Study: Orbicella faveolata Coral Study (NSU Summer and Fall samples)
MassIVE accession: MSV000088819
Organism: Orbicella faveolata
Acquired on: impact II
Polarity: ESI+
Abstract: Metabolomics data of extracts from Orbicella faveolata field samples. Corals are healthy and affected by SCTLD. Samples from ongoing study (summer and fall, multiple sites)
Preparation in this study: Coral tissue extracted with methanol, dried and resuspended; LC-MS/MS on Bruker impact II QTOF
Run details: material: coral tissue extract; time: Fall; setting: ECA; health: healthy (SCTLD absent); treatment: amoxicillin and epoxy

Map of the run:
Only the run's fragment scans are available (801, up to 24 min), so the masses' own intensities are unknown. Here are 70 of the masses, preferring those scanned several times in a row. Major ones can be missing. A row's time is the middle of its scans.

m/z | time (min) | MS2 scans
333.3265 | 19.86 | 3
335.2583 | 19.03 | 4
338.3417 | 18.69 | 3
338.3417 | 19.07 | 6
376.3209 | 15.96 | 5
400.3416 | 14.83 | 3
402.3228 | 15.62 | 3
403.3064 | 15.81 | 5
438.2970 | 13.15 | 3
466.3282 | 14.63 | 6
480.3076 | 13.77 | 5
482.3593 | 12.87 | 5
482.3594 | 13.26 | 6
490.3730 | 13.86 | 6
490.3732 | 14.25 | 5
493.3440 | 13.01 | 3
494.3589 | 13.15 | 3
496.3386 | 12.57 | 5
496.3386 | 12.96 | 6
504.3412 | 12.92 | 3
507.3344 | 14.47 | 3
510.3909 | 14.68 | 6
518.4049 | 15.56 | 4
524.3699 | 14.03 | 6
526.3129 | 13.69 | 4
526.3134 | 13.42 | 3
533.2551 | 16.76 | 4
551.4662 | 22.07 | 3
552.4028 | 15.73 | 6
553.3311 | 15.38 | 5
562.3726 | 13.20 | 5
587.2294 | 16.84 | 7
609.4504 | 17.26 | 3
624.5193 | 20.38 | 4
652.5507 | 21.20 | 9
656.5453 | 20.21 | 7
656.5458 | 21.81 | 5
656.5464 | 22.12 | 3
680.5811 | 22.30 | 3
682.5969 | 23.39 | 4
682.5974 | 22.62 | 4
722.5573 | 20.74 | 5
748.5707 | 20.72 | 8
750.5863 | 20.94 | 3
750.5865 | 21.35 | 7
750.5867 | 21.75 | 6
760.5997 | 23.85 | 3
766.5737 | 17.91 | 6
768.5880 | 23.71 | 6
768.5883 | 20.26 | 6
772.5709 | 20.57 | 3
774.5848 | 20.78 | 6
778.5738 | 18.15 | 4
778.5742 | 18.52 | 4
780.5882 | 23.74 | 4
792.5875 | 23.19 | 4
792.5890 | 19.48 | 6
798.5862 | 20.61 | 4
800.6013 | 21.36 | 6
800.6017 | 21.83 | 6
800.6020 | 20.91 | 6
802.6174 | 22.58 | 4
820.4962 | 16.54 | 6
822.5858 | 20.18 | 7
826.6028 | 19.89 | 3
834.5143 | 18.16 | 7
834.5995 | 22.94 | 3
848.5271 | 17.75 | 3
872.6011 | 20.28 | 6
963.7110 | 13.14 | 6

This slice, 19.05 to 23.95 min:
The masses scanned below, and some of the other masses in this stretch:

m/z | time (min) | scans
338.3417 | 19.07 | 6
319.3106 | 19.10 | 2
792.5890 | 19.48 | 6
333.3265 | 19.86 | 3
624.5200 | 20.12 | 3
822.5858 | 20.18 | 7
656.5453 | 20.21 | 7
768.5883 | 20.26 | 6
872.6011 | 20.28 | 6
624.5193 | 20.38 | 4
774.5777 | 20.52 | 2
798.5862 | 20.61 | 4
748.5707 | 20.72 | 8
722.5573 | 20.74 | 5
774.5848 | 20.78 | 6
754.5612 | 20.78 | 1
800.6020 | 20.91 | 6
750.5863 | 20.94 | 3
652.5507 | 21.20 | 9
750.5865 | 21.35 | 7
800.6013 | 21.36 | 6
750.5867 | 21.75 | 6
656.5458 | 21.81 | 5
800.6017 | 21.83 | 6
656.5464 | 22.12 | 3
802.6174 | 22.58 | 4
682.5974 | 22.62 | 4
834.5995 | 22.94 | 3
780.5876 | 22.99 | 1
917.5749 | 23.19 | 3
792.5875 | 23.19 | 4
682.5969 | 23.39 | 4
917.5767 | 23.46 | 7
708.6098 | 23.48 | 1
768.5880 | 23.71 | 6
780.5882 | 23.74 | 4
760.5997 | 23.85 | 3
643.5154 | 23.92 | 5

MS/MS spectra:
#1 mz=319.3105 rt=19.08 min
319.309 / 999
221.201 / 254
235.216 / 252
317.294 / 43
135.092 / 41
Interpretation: Ion formula probably C21H39N2+. (p = 0.71).
Peak assignments: 135.092 C8H11N2+; 221.201 C14H25N2+; 235.216 C15H27N2+; 319.309 precursor

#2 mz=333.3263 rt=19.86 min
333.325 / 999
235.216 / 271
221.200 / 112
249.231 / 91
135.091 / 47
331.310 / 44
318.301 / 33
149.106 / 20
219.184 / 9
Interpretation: C22H41N2+; most likely C22H40N2 as [M+H]+. No structure assigned. A better scan would help confirm this. (p = 0.73).
Ranked candidates for C22H40N2 [M+H]+: 2,3-dimethyl-5,6-dioctylpyrazine, CCCCCCCCc1nc(C)c(C)nc1CCCCCCCC: 0.15; 2,5-dimethyl-3,6-dioctylpyrazine, CCCCCCCCc1nc(C)c(CCCCCCCC)nc1C: 0.10; 2,6-dimethyl-3,5-dioctylpyrazine, CCCCCCCCc1nc(CCCCCCCC)c(C)nc1C: 0.06; 2,5-dimethyl-4,6-dioctylpyrimidine, CCCCCCCCc1nc(C)nc(CCCCCCCC)c1C: 0.04; none of these: 0.65
Peak assignments: 135.091 C8H11N2+; 149.106 C9H13N2+; 221.200 C14H25N2+; 235.216 C15H27N2+; 249.231 C16H29N2+; 318.301 C21H38N2+•; 333.325 precursor

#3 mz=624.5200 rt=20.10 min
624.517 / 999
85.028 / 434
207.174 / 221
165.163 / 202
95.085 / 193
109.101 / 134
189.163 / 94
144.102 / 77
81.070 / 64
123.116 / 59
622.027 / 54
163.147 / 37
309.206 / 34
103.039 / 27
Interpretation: Formula candidates: C37H70NO6+, score 0.60. If C37H70NO6+: fragments: 309.206 C18H29O4+, 207.174 C14H23O+, 189.163 C14H21+, 165.163 C12H21+, 163.147 C12H19+, 123.116 C9H15+, 109.101 C8H13+, 103.039 C4H7O3+, 95.085 C7H11+, 85.028 C4H5O2+, 81.070 C6H9+.

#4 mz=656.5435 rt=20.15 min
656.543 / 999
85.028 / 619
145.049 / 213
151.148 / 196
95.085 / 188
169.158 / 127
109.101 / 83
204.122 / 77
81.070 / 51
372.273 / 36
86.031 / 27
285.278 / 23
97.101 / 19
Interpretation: Small ions: 169.158 C11H21O+, 151.148 C11H19+, 109.101 C8H13+, 95.085 C7H11+, 85.028 C4H5O2+, 81.070 C6H9+.

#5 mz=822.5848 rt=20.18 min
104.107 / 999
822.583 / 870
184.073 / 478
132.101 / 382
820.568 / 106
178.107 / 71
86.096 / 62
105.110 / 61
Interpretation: Small ions: 132.101 C6H14NO2+, 104.107 C5H14NO+, 86.096 C5H12N+. Possible markers: 104.107 (choline).

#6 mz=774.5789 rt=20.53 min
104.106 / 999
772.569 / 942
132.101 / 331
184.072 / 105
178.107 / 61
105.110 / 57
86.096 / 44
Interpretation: Ion formula probably C46H78NO8+.

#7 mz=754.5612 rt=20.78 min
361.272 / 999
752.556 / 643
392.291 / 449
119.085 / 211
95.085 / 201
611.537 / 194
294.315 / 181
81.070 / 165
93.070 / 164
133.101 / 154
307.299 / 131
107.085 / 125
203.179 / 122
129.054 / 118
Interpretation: Ion formula probably C43H79NO7P+. The selected precursor is its M+2 isotope peak. (p = 0.66)

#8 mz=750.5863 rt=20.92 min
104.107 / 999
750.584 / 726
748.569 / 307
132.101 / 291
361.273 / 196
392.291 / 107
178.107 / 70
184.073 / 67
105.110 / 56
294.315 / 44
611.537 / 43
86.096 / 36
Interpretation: C44H80NO8+; most likely C44H79NO8 as [M+H]+. No structure assigned. (p = 0.85).
Peak assignments: 104.107 C5H14NO+; 132.101 C6H14NO2+; 178.107 C7H16NO4+; 294.315 C20H40N+; 361.273 C23H37O3+; 392.291 C24H40O4+•; 611.537 C41H71O3+; 750.584 precursor

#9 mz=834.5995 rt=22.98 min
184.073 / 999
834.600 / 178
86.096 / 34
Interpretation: Likely the lipid PC 40:6 (C48H84NO8P, [M+H]+). (p = 0.84)

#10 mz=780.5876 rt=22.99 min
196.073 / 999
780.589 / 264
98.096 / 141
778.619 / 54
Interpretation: Ion formula probably C45H83NO7P+.
Peak assignments: 98.096 C6H12N+; 196.073 C6H15NO4P+; 780.589 precursor

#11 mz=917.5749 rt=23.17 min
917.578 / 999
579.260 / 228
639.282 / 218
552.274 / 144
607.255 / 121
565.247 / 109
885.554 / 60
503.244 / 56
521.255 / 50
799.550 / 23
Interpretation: C56H77N4O7+; most likely C56H76N4O7 as [M+H]+. No structure assigned. A better scan would help confirm this. (p = 0.70).
Ranked candidates for C56H76N4O7 [M+H]+: C=Cc1c(C)c2cc3nc(c4c5nc(cc6[nH]c(cc1[nH]2)c(C)c6CC)C(C)=C5C(=O)OC4(OC)C(=O)OC)C(CCC(=O)OCC=C(C)CCCC(C)CCCC(C)CCCC(C)C)C3C: 0.26; C=Cc1c2[nH]c(c1C)C=C1N=C(C(=C(O)C(=O)OC)C3=NC(=CC4=NC(=C2)C(C)=C4CC)C(C)=C3C(=O)OC)C(CCC(=O)OCC=C(C)CCCC(C)CCCC(C)CCCC(C)C)C1C: 0.17; none of these: 0.57
Peak assignments: 552.274 C35H38NO5+; 565.247 C35H35NO6+•; 607.255 C35H35N4O6+; 639.282 C36H39N4O7+; 917.578 precursor

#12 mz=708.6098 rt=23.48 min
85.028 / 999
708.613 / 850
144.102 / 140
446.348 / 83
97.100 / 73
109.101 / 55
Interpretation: Ion formula probably C43H82NO6+. A better scan would help confirm this. (p = 0.65).
Peak assignments: 85.028 C4H5O2+; 97.100 C7H13+; 109.101 C8H13+; 144.102 C7H14NO2+; 446.348 C24H48NO6+; 708.613 precursor

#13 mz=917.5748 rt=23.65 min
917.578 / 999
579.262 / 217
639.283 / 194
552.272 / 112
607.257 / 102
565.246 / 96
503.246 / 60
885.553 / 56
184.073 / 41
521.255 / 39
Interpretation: Ion formula probably C56H77N4O7+. (p = 0.63).
Ranked candidates for C56H76N4O7 [M+H]+: C=Cc1c(C)c2cc3nc(c4c5nc(cc6[nH]c(cc1[nH]2)c(C)c6CC)C(C)=C5C(=O)OC4(OC)C(=O)OC)C(CCC(=O)OCC=C(C)CCCC(C)CCCC(C)CCCC(C)C)C3C: 0.50; none of these: 0.50
Peak assignments: 552.272 C35H38NO5+; 565.246 C35H35NO6+•; 579.262 C36H37NO6+•; 885.553 C55H73N4O6+; 917.578 precursor

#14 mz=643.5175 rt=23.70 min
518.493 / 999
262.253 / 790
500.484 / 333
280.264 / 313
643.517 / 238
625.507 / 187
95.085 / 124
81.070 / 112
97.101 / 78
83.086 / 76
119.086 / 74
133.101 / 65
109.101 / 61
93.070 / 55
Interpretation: C36H72N2O5P+; most likely C36H71N2O5P as [M+H]+. No structure assigned. (p = 0.73).
Ranked candidates for C36H71N2O5P [M+H]+: CCCCCCCCCC=CCCC=CC(O)C(COP(=O)(O)CCN)NC(=O)CCCCCCCCCCCCCCC: 0.35; none of these: 0.65
Peak assignments: 81.070 C6H9+; 83.086 C6H11+; 93.070 C7H9+; 95.085 C7H11+; 97.101 C7H13+; 109.101 C8H13+; 119.086 C9H11+; 133.101 C10H13+; 262.253 C18H32N+; 280.264 C18H34NO+; 518.493 C34H64NO2+; 625.507 C36H70N2O4P+; 643.517 precursor

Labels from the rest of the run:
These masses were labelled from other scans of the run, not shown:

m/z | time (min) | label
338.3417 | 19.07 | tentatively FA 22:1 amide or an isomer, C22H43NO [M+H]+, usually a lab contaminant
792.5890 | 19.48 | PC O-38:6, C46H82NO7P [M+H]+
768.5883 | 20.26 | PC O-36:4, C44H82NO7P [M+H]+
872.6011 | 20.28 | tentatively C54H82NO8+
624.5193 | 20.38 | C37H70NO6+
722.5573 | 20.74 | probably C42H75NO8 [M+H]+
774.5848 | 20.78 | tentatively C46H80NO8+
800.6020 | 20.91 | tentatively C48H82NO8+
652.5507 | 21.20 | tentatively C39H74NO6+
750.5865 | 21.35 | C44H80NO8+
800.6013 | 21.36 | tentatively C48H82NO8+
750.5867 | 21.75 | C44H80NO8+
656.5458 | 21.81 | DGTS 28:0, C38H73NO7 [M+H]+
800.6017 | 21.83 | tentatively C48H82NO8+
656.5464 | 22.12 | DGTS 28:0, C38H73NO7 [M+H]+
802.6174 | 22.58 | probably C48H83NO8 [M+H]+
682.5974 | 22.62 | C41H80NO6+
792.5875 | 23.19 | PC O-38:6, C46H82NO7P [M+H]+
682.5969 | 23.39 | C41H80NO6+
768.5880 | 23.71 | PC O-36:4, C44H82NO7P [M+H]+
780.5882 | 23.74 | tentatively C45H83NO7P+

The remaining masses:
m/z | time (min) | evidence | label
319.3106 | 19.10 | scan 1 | tentatively C21H39N2+
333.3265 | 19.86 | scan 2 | probably C22H40N2 [M+H]+
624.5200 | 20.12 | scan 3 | unlabelled
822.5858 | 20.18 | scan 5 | unlabelled
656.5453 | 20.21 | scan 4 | unlabelled
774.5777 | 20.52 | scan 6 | perhaps an isotope peak of C46H78NO8+
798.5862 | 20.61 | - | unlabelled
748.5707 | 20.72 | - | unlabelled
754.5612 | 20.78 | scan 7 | perhaps an isotope peak of C43H79NO7P+
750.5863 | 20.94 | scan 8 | probably C44H79NO8 [M+H]+
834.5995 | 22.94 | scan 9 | likely PC 40:6, C48H84NO8P [M+H]+
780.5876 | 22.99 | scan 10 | tentatively C45H83NO7P+
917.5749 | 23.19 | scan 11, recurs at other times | probably C56H76N4O7 [M+H]+ (perhaps background, or a peak's tail)
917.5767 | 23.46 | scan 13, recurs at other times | tentatively C56H77N4O7+ (perhaps background, or a peak's tail)
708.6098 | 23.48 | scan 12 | tentatively C43H82NO6+
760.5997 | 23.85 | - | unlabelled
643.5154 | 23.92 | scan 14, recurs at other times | probably C36H71N2O5P [M+H]+ (perhaps background, or a peak's tail)